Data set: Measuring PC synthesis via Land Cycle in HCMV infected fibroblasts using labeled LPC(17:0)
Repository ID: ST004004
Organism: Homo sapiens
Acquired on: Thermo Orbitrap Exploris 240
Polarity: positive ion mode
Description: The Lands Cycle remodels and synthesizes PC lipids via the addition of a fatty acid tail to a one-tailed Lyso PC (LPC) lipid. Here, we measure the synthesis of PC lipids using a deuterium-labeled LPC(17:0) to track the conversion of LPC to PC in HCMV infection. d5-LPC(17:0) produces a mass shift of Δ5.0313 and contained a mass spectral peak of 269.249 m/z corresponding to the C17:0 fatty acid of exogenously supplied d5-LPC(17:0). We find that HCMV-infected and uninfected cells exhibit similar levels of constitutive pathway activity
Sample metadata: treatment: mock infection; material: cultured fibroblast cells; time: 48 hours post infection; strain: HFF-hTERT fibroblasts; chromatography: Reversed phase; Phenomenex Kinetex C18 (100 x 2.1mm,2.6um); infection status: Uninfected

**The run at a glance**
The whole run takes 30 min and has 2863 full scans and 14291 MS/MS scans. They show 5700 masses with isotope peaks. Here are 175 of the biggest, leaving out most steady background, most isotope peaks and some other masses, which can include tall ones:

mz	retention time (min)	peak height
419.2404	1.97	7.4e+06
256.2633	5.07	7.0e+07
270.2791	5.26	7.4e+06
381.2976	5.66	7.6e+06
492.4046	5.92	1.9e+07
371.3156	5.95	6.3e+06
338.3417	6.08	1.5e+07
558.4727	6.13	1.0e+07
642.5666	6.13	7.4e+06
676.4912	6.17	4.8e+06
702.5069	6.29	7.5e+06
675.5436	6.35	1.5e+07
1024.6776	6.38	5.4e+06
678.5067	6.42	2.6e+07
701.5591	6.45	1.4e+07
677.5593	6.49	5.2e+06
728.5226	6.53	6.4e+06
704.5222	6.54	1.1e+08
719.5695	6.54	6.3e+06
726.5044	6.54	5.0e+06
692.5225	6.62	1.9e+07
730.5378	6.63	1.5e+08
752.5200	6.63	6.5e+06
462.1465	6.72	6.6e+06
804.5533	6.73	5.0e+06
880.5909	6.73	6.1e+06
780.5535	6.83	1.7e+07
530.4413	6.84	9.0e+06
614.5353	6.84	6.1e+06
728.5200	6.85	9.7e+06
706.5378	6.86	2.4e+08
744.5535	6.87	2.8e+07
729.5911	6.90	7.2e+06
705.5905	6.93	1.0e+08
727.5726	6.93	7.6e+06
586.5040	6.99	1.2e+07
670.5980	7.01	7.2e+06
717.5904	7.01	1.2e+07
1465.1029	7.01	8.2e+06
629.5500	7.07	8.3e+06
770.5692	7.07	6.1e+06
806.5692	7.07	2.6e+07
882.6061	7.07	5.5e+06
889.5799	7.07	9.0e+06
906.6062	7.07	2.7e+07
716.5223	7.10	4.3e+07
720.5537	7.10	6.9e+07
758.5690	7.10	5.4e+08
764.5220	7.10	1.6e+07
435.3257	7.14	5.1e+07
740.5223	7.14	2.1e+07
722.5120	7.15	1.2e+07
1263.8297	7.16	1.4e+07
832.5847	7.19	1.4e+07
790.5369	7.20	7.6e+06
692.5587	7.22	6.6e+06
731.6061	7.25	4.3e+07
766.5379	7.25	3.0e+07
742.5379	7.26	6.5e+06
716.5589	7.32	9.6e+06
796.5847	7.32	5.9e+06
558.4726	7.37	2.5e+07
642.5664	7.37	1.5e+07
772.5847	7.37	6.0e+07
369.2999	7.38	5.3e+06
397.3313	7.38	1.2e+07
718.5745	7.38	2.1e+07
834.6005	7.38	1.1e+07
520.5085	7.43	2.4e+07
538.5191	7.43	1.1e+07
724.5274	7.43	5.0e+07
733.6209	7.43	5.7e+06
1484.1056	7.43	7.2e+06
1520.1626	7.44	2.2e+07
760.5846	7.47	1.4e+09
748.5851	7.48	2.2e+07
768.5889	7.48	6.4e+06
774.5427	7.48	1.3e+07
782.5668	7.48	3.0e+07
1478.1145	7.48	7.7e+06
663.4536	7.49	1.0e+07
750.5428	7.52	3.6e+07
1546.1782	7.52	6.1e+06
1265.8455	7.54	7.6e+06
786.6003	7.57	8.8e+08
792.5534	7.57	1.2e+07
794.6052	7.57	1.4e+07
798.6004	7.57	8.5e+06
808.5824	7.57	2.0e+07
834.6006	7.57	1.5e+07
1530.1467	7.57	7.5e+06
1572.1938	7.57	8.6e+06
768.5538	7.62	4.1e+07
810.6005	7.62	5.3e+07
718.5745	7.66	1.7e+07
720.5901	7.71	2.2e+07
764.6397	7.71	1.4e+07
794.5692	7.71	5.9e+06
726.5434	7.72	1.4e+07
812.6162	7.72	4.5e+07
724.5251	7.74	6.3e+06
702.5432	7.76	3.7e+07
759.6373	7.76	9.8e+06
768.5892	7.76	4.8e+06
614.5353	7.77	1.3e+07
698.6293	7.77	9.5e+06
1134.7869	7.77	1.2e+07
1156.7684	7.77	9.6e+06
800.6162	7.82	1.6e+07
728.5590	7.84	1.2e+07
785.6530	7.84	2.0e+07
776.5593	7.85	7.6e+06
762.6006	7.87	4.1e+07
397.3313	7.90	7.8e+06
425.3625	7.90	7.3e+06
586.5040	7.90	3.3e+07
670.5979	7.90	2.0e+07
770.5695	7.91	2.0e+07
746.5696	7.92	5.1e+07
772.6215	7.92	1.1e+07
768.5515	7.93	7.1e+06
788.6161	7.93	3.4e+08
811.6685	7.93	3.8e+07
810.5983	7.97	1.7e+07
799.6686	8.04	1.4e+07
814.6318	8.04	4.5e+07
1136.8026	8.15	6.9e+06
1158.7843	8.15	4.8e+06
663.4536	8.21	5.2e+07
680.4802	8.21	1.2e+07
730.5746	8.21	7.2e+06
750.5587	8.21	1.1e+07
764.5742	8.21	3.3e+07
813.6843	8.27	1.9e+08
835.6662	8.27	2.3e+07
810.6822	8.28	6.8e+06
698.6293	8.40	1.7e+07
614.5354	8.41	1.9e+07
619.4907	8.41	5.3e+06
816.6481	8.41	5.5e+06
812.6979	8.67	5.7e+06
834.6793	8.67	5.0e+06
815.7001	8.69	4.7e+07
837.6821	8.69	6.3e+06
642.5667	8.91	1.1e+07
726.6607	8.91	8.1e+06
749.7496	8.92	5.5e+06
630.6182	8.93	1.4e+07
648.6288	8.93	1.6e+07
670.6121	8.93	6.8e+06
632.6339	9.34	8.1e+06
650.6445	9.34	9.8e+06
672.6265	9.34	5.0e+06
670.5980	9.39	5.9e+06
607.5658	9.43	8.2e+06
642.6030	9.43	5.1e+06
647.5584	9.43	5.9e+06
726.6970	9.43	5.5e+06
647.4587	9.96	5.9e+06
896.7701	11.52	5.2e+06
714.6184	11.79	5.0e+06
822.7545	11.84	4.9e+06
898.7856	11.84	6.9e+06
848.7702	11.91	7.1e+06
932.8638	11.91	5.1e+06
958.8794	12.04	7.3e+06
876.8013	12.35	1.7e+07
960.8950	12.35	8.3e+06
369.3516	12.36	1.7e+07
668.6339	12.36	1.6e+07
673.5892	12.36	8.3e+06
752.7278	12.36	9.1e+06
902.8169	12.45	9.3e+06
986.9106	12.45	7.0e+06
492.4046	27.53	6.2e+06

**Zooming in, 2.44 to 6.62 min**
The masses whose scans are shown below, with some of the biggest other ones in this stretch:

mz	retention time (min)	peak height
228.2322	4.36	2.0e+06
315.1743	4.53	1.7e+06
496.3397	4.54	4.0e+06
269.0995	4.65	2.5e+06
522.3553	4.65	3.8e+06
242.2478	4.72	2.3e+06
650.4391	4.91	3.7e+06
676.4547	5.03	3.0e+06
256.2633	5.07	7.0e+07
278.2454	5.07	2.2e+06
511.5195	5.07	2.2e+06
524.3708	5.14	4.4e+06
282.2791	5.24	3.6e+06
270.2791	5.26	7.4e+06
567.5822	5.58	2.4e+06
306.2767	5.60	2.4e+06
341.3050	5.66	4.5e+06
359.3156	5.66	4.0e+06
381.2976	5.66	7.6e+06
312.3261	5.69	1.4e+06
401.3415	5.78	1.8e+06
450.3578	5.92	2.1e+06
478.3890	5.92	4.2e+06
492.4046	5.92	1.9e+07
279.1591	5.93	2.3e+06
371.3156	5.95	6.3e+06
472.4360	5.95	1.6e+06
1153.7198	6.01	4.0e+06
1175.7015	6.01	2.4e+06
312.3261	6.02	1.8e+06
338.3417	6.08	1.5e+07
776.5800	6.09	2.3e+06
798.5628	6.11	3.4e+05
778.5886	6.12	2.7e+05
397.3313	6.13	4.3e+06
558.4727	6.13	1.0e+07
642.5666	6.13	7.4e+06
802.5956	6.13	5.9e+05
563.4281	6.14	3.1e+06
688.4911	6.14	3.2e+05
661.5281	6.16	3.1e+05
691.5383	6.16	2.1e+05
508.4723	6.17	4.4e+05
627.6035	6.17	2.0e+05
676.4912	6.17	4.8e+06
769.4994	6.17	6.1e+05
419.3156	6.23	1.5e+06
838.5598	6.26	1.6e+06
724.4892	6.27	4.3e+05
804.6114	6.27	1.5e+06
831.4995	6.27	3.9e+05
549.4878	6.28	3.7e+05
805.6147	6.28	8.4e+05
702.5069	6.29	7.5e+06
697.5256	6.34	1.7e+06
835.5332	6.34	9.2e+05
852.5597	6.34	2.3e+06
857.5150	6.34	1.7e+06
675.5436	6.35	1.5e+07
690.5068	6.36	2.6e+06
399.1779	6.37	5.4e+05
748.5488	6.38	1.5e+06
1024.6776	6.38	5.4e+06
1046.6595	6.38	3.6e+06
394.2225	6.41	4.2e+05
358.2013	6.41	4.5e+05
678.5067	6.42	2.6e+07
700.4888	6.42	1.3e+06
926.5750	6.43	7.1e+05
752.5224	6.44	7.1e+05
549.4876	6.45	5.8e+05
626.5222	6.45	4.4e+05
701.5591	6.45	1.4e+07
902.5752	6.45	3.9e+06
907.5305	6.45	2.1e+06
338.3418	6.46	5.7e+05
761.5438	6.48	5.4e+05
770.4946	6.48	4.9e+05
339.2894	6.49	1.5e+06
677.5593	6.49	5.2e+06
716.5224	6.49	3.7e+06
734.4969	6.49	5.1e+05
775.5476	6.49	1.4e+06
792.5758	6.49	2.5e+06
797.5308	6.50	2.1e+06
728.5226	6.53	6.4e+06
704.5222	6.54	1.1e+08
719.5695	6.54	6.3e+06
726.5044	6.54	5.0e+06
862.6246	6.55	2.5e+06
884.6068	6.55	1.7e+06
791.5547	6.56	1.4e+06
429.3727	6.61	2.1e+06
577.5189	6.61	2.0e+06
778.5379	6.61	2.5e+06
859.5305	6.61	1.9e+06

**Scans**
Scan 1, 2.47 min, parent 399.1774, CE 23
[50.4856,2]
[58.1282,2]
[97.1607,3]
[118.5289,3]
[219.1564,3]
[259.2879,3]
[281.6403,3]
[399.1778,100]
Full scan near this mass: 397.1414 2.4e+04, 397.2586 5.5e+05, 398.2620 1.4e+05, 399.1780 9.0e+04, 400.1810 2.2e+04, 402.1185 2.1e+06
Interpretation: Tentative composition C21H28NaO6+. A better scan would help confirm this.

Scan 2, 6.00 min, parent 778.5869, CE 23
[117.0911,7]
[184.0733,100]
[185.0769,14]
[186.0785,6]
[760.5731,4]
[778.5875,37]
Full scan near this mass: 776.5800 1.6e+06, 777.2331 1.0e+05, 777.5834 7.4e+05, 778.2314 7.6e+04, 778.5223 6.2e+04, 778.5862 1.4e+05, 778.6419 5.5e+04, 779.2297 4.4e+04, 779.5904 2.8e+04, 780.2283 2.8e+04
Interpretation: Tentatively the lipid PC 34:1;O (C42H82NO9P, [M+H]+). What was isolated is the M+2 isotope of that ion. Estimated probability 0.55. The spectrum may be mixed.

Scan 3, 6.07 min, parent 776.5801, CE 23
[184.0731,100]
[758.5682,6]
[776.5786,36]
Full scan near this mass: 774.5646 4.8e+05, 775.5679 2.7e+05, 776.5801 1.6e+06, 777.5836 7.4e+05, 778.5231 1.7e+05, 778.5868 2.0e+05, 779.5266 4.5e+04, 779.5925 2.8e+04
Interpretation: Likely the lipid PC 34:1;O (C42H82NO9P, [M+H]+). Estimated probability 0.74.
Peaks: 776.5786: C42H83NO9P+ precursor; 758.5682: C42H81NO8P+; 184.0731: C5H15NO4P+

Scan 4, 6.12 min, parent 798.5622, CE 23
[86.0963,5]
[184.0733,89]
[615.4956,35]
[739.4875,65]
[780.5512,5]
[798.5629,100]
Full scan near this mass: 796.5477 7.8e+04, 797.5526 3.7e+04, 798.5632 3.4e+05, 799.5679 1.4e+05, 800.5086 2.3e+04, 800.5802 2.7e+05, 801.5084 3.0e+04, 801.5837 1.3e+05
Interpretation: Elutes with scan 3, and the two masses fit one molecule, C42H82NO9P, as [M+H]+ there and [M+Na]+ here. The ion is then C42H82NNaO9P+.
Peaks: 798.5629: C42H82NNaO9P+ precursor; 780.5512: C42H80NNaO8P+; 739.4875: C39H73NaO9P+; 615.4956: C37H68NaO5+; 86.0963: C5H12N+

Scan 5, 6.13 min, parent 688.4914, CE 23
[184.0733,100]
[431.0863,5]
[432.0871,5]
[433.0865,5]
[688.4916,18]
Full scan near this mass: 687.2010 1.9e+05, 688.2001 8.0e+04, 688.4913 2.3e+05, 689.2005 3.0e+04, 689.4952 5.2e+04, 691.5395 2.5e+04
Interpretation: The ion is C37H71NO8P+. Estimated probability 0.98.
Peaks: 688.4916: C37H71NO8P+ precursor; 184.0733: C5H15NO4P+

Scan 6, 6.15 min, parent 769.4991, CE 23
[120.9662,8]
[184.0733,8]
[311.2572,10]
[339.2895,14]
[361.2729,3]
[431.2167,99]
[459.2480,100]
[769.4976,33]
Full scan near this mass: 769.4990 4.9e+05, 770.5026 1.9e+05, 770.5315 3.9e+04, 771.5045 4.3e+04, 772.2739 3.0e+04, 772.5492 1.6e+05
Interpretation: Ion C40H75NaO10P+, likely [M+Na]+ of C40H75O10P; structure open. Estimated probability 0.91.
Peaks: 769.4976: C40H75NaO10P+ precursor; 459.2480: C21H41NaO7P+; 431.2167: C19H37NaO7P+; 339.2895: C21H39O3+; 311.2572: C19H35O3+

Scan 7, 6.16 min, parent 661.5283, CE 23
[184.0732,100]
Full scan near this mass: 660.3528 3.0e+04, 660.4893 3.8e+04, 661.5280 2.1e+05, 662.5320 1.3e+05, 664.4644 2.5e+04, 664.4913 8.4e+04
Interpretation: Lipid: SM 31:1;O2 (C36H73N2O6P, [M+H]+). Sum composition; the individual chains are not resolved.
Peaks: 184.0732: C5H15NO4P+

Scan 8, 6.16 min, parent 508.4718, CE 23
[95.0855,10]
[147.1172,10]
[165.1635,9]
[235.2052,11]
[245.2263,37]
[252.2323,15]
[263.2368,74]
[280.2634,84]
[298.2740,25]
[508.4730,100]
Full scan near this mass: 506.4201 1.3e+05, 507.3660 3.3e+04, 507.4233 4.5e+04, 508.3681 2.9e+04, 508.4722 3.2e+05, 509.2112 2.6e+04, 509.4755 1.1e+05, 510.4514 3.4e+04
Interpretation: Tentative composition C32H62NO3+. Estimated probability 0.69.
Peaks: 508.4730: C32H62NO3+ precursor; 298.2740: C18H36NO2+; 280.2634: C18H34NO+; 263.2368: C18H31O+; 252.2323: C16H30NO+; 245.2263: C18H29+; 235.2052: C16H27O+; 165.1635: C12H21+; 147.1172: C11H15+; 95.0855: C7H11+

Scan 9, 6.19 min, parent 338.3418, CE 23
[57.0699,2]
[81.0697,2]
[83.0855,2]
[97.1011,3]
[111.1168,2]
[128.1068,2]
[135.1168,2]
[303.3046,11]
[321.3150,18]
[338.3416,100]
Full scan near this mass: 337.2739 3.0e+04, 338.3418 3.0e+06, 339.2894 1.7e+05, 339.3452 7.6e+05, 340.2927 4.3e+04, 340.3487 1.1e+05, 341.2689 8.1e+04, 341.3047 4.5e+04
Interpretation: The ion is C22H44NO+. Estimated probability 1.00. Class: Fatty Acyls.
Peaks: 338.3416: C22H44NO+ precursor; 321.3150: C22H41O+; 303.3046: C22H39+; 135.1168: C10H15+; 128.1068: C7H14NO+; 111.1168: C8H15+; 97.1011: C7H13+; 83.0855: C6H11+; 81.0697: C6H9+; 57.0699: C4H9+

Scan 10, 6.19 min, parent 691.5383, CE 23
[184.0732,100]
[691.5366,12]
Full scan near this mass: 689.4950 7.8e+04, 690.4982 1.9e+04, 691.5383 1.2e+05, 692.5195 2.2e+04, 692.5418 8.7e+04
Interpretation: Ion C37H76N2O7P+, likely [M+H]+ of C37H75N2O7P; structure open. Estimated probability 0.74.
Peaks: 691.5366: C37H76N2O7P+ precursor; 184.0732: C5H15NO4P+

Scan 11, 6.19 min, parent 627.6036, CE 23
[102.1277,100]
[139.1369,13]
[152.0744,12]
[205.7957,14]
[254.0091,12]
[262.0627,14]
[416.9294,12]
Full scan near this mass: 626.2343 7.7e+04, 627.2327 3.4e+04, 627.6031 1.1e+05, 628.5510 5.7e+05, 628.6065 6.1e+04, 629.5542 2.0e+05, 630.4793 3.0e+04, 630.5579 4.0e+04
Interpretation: Tentative formulas, best first: C38H79N2O4+, score 0.38. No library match.

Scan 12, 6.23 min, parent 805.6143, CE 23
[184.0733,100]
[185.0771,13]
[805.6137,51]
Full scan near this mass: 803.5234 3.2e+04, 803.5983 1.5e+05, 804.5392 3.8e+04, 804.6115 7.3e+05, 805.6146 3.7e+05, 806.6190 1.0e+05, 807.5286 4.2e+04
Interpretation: Tentatively the lipid PC 36:1;O (C44H86NO9P, [M+H]+). What was isolated is the M+1 isotope of that ion. Estimated probability 0.78.

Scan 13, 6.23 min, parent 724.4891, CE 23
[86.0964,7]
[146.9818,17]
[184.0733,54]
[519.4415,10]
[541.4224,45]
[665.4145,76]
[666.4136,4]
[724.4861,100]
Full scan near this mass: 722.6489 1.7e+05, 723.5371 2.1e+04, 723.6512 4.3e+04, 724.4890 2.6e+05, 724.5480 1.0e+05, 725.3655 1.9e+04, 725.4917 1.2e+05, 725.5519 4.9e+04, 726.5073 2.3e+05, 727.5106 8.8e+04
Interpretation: [M+Na]+ of PC 30:2, C38H72NO8P. Estimated probability 0.97.
Peaks: 724.4861: C38H72NNaO8P+ precursor; 665.4145: C35H63NaO8P+; 519.4415: C33H59O4+; 146.9818: C2H5NaO4P+; 86.0964: C5H12N+

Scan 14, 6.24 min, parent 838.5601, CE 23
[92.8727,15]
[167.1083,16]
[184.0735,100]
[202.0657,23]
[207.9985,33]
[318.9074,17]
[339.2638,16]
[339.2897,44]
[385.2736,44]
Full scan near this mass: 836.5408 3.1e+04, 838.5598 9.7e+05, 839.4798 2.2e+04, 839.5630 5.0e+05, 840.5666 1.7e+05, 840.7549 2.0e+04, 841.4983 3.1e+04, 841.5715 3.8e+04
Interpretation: The ion is C46H81NO10P+. Estimated probability 0.99. Class: Glycerophospholipids.
Peaks: 385.2736: C25H37O3+; 339.2897: C21H39O3+; 202.0657: C15H8N+; 184.0735: C5H15NO4P+

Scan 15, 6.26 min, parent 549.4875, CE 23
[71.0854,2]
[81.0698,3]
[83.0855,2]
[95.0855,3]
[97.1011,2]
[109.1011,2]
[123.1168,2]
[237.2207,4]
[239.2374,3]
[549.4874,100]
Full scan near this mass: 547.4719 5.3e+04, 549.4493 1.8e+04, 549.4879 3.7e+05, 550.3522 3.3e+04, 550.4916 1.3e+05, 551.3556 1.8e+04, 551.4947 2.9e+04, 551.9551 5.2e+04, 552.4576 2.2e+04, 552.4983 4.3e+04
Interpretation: The ion is C35H65O4+. Estimated probability 1.00. Class: Glycerolipids.
Peaks: 549.4874: C35H65O4+ precursor; 239.2374: C16H31O+; 237.2207: C16H29O+; 123.1168: C9H15+; 109.1011: C8H13+; 97.1011: C7H13+; 95.0855: C7H11+; 83.0855: C6H11+; 81.0698: C6H9+; 71.0854: C5H11+

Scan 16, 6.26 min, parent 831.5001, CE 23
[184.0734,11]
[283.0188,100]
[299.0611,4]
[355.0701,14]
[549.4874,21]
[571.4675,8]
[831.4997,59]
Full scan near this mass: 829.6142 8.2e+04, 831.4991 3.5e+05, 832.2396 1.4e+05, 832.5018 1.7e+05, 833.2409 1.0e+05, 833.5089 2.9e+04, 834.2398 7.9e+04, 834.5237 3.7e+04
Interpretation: Ion C41H77NaO13P+, likely [M+Na]+ of C41H77O13P; structure open. Estimated probability 0.97. Class: Glycerophospholipids.
Peaks: 831.4997: C41H77NaO13P+ precursor; 549.4874: C35H65O4+; 283.0188: C6H13NaO9P+

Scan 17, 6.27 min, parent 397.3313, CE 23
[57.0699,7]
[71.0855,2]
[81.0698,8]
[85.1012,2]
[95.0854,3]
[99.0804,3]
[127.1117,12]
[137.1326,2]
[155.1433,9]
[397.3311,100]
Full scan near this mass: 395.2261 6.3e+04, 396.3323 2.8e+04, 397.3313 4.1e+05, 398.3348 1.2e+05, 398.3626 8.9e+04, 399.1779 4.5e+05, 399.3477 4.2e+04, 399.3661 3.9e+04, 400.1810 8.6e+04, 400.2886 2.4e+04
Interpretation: The ion is C24H45O4+. Estimated probability 0.99. Class: Fatty Acyls.
Peaks: 397.3311: C24H45O4+ precursor; 155.1433: C10H19O+; 137.1326: C10H17+; 127.1117: C8H15O+; 99.0804: C6H11O+; 95.0854: C7H11+; 85.1012: C6H13+; 81.0698: C6H9+; 71.0855: C5H11+; 57.0699: C4H9+

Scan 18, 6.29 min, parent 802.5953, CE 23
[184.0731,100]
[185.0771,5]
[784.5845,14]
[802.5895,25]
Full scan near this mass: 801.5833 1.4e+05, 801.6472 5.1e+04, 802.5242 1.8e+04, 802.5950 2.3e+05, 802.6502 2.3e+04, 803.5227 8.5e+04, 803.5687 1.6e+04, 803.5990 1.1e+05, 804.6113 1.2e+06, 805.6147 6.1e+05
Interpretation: [M+H]+ of PC 36:2;O, C44H84NO9P. Estimated probability 0.91.
Peaks: 802.5895: C44H85NO9P+ precursor; 784.5845: C44H83NO8P+; 184.0731: C5H15NO4P+

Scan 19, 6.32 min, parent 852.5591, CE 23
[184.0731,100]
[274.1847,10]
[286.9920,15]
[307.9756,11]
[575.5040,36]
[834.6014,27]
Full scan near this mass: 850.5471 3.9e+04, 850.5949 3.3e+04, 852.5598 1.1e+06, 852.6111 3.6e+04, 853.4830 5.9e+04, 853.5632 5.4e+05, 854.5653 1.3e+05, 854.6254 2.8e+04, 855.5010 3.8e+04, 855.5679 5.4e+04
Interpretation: The ion is C43H83NO13P+. Estimated probability 0.95. Class: Glycerophospholipids. Another ion of the same compound would help confirm this.
Peaks: 575.5040: C37H67O4+; 184.0731: C5H15NO4P+

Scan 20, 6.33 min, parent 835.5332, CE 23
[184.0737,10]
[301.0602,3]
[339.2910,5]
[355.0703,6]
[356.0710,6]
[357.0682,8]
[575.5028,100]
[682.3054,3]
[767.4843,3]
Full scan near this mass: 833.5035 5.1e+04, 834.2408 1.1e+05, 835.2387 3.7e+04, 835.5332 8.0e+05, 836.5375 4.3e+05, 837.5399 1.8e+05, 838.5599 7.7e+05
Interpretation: Comes out with scan 19, and together they fit one molecule, C43H79O13P, as [M+NH4]+ there and [M+H]+ here. That would make the ion C43H80O13P+.
Peaks: 575.5028: C37H67O4+

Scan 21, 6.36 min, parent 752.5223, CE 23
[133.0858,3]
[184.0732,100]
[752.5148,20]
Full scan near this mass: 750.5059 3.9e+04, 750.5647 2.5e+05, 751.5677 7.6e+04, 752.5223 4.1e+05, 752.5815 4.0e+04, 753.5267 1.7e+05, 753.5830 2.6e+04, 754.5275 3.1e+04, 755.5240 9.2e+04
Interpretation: Lipid: PC 34:5 (C42H74NO8P, [M+H]+).
Peaks: 752.5148: C42H75NO8P+ precursor; 184.0732: C5H15NO4P+

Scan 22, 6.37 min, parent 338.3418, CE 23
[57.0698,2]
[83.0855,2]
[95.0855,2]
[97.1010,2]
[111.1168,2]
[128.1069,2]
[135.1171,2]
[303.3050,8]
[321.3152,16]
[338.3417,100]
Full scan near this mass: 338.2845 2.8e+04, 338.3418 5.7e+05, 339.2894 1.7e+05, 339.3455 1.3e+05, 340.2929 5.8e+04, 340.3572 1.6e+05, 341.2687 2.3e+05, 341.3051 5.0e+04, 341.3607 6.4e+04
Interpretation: Ion C22H44NO+, likely [M+H]+ of C22H43NO; structure open. Estimated probability 0.99. Class: Fatty Acyls.
Peaks: 338.3417: C22H44NO+ precursor; 321.3152: C22H41O+; 303.3050: C22H39+; 135.1171: C10H15+; 128.1069: C7H14NO+; 111.1168: C8H15+; 97.1010: C7H13+; 95.0855: C7H11+; 83.0855: C6H11+; 57.0698: C4H9+

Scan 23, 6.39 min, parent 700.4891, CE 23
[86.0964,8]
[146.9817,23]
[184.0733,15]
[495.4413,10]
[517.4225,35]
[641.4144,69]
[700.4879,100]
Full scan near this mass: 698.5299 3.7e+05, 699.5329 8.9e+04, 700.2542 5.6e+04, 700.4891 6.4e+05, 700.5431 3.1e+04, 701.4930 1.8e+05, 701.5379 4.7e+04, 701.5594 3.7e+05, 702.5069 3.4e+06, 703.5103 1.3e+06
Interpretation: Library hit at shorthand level: PC 28:0 | C36H72NO8P | [M+Na]+.
Peaks: 700.4879: C36H72NNaO8P+ precursor; 641.4144: C33H63NaO8P+; 517.4225: C31H58NaO4+; 495.4413: C31H59O4+; 146.9817: C2H5NaO4P+; 86.0964: C5H12N+

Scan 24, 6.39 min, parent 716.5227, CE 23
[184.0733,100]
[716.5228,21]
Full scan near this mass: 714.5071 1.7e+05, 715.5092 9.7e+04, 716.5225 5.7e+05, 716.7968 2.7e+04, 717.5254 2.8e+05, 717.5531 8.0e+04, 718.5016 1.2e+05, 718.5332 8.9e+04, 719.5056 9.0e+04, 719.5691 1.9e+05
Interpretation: Ion C39H75NO8P+, likely [M+H]+ of C39H74NO8P; structure open. Estimated probability 0.96. Class: Glycerophospholipids.
Peaks: 716.5228: C39H75NO8P+ precursor; 184.0733: C5H15NO4P+

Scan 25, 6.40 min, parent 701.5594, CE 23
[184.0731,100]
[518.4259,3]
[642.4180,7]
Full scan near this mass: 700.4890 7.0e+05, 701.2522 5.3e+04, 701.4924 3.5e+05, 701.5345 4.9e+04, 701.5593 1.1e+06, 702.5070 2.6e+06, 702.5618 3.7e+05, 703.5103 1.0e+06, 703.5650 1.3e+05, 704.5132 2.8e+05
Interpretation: [M+H]+ of SM 34:2;O2, C39H77N2O6P. Estimated probability 0.97.
Peaks: 184.0731: C5H15NO4P+

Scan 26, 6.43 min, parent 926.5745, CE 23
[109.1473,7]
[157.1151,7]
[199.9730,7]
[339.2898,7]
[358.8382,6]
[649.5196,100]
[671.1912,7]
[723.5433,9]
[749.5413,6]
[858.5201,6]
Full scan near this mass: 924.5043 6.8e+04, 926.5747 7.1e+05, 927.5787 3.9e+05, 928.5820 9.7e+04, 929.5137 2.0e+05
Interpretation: Level 3: PI 40:7 | C49H81O13P | [M+NH4]+. Sum composition; the individual chains are not resolved.
Peaks: 649.5196: C43H69O4+; 339.2898: C21H39O3+

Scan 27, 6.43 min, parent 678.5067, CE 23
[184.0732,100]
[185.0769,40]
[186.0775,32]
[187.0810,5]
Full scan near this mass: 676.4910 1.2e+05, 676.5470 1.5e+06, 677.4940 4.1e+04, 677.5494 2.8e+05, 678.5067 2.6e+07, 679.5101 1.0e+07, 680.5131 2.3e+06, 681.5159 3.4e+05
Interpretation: Comes out with scan 23, and the two masses fit one molecule, C36H72NO8P, as [M+Na]+ there and [M+H]+ here. Level 3: PC 28:0 | C36H72NO8P | [M+H]+.
Peaks: 184.0732: C5H15NO4P+

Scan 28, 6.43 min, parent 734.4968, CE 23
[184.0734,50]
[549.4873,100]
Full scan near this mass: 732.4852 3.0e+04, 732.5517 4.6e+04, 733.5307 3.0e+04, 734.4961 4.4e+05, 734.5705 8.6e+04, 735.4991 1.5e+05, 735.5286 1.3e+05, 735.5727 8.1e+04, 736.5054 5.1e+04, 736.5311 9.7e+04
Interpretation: Lipid: PS 32:1 (C38H72NO10P, [M+H]+).
Peaks: 549.4873: C35H65O4+

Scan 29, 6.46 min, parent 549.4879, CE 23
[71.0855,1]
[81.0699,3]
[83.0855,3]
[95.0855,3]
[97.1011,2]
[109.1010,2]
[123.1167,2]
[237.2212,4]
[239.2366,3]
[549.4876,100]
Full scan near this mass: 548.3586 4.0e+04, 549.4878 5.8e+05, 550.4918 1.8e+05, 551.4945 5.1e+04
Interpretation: Comes out with scan 28, whose fragments include this mass, so it may be a piece formed before the scan. Without that clue: The ion is C35H65O4+. Estimated probability 1.00.
Peaks: 549.4876: C35H65O4+ precursor; 239.2366: C16H31O+; 237.2212: C16H29O+; 123.1167: C9H15+; 109.1010: C8H13+; 97.1011: C7H13+; 95.0855: C7H11+; 83.0855: C6H11+; 81.0699: C6H9+; 71.0855: C5H11+

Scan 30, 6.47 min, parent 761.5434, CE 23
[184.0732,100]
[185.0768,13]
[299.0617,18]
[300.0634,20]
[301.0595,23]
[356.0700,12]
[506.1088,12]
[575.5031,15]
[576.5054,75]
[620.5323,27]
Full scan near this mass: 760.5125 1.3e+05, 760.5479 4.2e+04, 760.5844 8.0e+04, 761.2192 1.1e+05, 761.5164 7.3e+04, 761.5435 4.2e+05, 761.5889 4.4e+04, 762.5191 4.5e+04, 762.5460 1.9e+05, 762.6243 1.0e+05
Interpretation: Tentatively the lipid PC 32:3;O (C40H74NO9P, [M+NH4]+). Estimated probability 0.58.
Peaks: 575.5031: C37H67O4+; 300.0634: C12H15NO6P+; 184.0732: C5H15NO4P+

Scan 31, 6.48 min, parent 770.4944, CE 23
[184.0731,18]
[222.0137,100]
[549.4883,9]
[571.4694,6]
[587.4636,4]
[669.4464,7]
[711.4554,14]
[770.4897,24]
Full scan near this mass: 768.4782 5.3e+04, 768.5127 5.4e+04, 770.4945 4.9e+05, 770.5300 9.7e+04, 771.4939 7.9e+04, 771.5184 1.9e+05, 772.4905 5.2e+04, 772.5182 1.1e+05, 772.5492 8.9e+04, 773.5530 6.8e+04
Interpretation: Tentative composition C39H74NNaO10P+. Estimated probability 0.51.
Peaks: 770.4897: C39H74NNaO10P+ precursor; 711.4554: C37H69NaO9P+; 669.4464: C35H67NaO8P+; 587.4636: C35H64NaO5+; 571.4694: C35H64NaO4+; 549.4883: C35H65O4+; 222.0137: C4H10NNaO6P+

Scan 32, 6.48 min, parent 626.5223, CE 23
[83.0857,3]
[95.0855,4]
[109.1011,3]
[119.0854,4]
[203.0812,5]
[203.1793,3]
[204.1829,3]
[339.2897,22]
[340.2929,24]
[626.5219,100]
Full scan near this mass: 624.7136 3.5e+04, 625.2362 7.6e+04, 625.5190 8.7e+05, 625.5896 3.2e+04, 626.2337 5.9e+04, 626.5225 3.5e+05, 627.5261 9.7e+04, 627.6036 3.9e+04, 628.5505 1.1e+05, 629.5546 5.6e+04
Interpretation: The ion is C41H69O4+. Estimated probability 0.96. Class: Glycerolipids. What was isolated is the M+1 isotope of that ion.

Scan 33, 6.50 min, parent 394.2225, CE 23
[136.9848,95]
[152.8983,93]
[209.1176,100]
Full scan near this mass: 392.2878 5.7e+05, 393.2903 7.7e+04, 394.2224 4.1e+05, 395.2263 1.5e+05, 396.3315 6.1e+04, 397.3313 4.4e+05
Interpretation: Tentative composition C21H32NO6+. A better scan would help confirm this.

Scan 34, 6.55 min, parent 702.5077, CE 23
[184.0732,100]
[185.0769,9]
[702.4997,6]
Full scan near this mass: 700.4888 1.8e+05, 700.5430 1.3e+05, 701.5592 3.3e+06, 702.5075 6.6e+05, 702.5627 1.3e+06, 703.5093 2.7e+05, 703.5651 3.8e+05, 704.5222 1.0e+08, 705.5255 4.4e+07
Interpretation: This mass peaks at the same time as that of scan 13, and together they fit one molecule, C38H72NO8P, as [M+Na]+ there and [M+H]+ here. [M+H]+ of PC 30:2, C38H72NO8P. Estimated probability 0.95.
Peaks: 702.4997: C38H73NO8P+ precursor; 184.0732: C5H15NO4P+

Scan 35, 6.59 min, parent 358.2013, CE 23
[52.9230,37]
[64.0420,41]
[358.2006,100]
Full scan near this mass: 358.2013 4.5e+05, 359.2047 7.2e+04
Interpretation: Tentative composition C21H28NO4+. A better scan would help confirm this.

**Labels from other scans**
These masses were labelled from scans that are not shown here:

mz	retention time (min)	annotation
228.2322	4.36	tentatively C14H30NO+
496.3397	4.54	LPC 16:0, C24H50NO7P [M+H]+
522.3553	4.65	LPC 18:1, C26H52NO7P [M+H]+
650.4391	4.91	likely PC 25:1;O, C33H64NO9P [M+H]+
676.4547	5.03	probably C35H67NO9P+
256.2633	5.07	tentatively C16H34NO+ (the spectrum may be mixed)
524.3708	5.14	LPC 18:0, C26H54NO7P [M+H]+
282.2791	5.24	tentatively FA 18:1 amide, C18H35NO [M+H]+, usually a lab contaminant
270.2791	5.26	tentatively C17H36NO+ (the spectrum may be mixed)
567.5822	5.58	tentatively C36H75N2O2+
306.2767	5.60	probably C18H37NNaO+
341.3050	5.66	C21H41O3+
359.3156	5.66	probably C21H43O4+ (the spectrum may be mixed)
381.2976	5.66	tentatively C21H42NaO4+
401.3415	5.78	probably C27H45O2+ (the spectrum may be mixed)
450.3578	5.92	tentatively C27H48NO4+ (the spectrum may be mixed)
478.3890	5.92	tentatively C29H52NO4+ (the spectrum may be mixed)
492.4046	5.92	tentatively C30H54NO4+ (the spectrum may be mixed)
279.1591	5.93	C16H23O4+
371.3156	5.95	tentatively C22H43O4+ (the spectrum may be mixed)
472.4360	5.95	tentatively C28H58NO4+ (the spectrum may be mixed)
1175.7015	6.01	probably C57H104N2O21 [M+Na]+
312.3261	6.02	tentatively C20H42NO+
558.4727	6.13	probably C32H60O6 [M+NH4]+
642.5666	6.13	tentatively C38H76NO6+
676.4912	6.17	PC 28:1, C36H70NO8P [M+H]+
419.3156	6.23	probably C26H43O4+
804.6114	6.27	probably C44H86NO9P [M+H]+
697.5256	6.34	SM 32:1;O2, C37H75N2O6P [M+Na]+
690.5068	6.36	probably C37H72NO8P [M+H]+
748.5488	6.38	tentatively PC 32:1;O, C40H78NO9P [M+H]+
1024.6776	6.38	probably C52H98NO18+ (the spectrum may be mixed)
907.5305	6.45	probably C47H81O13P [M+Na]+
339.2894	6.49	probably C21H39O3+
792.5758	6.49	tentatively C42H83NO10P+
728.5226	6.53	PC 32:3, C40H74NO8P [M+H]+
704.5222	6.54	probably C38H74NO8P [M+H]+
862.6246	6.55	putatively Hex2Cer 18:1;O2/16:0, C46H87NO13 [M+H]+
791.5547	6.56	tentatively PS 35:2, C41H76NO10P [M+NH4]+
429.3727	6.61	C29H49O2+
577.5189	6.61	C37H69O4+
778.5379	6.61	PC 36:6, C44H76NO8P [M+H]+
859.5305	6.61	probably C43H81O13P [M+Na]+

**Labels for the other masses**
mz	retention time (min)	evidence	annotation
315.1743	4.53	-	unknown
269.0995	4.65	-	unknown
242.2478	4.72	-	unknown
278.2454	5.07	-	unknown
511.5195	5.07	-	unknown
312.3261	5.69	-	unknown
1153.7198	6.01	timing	probably [M+H]+ of the molecule that gives 1175.7015 (C57H104N2O21)
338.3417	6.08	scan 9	C22H44NO+
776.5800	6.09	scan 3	likely PC 34:1;O, C42H82NO9P [M+H]+
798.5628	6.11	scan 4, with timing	probably [M+Na]+ of the molecule that gives 776.5800 (likely PC 34:1;O)
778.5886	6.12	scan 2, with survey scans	probably an isotope peak of 776.5800
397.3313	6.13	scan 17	C24H45O4+
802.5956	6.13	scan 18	PC 36:2;O, C44H84NO9P [M+H]+
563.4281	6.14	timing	probably [M+Na]+ of the molecule that gives 558.4727 (C32H60O6)
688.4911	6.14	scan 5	C37H71NO8P+
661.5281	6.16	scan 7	SM 31:1;O2, C36H73N2O6P [M+H]+
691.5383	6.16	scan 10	probably C37H75N2O7P [M+H]+
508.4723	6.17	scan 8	tentatively C32H62NO3+
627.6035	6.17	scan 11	unknown
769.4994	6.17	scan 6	probably C40H75O10P [M+Na]+
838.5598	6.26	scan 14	C46H81NO10P+
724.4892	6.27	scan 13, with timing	probably [M+Na]+ of the molecule that gives 702.5069 (PC 30:2)
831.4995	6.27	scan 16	probably C41H77O13P [M+Na]+
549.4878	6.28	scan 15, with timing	C35H65O4+, probably an in-source fragment of the molecule that gives 831.4995 (C41H77O13P)
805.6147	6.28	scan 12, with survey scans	probably an isotope peak of 804.6114
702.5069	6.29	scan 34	PC 30:2, C38H72NO8P [M+H]+
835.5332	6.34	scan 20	probably C43H79O13P [M+H]+
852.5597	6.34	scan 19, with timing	probably [M+NH4]+ of the molecule that gives 835.5332 (C43H79O13P)
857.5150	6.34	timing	probably [M+Na]+ of the molecule that gives 835.5332 (C43H79O13P)
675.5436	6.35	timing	probably [M+H]+ of the molecule that gives 697.5256 (SM 32:1;O2)
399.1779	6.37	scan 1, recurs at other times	tentatively C21H28NaO6+ (perhaps background, or a peak's tail)
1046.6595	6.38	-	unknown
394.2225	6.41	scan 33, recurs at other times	tentatively C21H32NO6+ (perhaps background, or a peak's tail)
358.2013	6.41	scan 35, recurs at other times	tentatively C21H28NO4+ (perhaps background, or a peak's tail)
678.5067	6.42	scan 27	PC 28:0, C36H72NO8P [M+H]+
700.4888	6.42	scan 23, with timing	probably [M+Na]+ of the molecule that gives 678.5067 (PC 28:0)
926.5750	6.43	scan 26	PI 40:7, C49H81O13P [M+NH4]+
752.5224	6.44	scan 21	PC 34:5, C42H74NO8P [M+H]+
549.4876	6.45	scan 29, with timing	C35H65O4+, probably an in-source fragment of the molecule that gives 734.4969 (PS 32:1)
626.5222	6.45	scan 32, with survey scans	probably an isotope peak of 625.5189
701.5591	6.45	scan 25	SM 34:2;O2, C39H77N2O6P [M+H]+
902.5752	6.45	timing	probably [M+NH4]+ of the molecule that gives 907.5305 (C47H81O13P)
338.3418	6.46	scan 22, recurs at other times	probably C22H43NO [M+H]+ (perhaps background, or a peak's tail)
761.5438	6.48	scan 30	tentatively PC 32:3;O, C40H74NO9P [M+NH4]+
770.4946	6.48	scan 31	tentatively C39H74NNaO10P+
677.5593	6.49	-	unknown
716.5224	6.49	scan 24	probably C39H74NO8P [M+H]+
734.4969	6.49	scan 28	PS 32:1, C38H72NO10P [M+H]+
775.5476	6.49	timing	probably [M+H]+ of the molecule that gives 792.5758 (tentatively C42H79O10P)
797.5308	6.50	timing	probably [M+Na]+ of the molecule that gives 792.5758 (tentatively C42H79O10P)
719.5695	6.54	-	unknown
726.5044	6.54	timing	probably [M+Na]+ of the molecule that gives 704.5222 (C38H74NO8P)
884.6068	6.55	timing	probably [M+Na]+ of the molecule that gives 862.6246 (putatively Hex2Cer 18:1;O2/16:0)

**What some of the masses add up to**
- At 6.01 min, 2 masses probably come from one molecule, C57H104N2O21: 1175.7015 [M+Na]+ and 1153.7198 [M+H]+.
- At 6.09 min, 2 masses probably come from one molecule, likely PC 34:1;O (C42H82NO9P): 776.5800 [M+H]+ and 798.5628 [M+Na]+.
- At 6.13 min, 2 masses probably come from one molecule, C32H60O6: 558.4727 [M+NH4]+ and 563.4281 [M+Na]+.
- At 6.27 min, 2 masses probably come from one molecule, C41H77O13P: 831.4995 [M+Na]+ and 549.4878 fragment.
- At 6.29 min, 2 masses probably come from one molecule, PC 30:2 (C38H72NO8P): 702.5069 [M+H]+ and 724.4892 [M+Na]+.
- At 6.34 min, 2 masses probably come from one molecule, SM 32:1;O2 (C37H75N2O6P): 697.5256 [M+Na]+ and 675.5436 [M+H]+.
- At 6.34 min, 3 masses probably come from one molecule, C43H79O13P: 835.5332 [M+H]+, 857.5150 [M+Na]+ and 852.5597 [M+NH4]+.
- At 6.42 min, 2 masses probably come from one molecule, PC 28:0 (C36H72NO8P): 678.5067 [M+H]+ and 700.4888 [M+Na]+.
- At 6.45 min, 2 masses probably come from one molecule, C47H81O13P: 907.5305 [M+Na]+ and 902.5752 [M+NH4]+.
- At 6.49 min, 2 masses probably come from one molecule, PS 32:1 (C38H72NO10P): 734.4969 [M+H]+ and 549.4876 fragment.
- At 6.49 min, 3 masses probably come from one molecule, C42H79O10P: 792.5758 [M+NH4]+, 775.5476 [M+H]+ and 797.5308 [M+Na]+.
- At 6.54 min, 2 masses probably come from one molecule, C38H74NO8P: 704.5222 [M+H]+ and 726.5044 [M+Na]+.
- At 6.55 min, 2 masses probably come from one molecule, putatively Hex2Cer 18:1;O2/16:0 (C46H87NO13): 862.6246 [M+H]+ and 884.6068 [M+Na]+.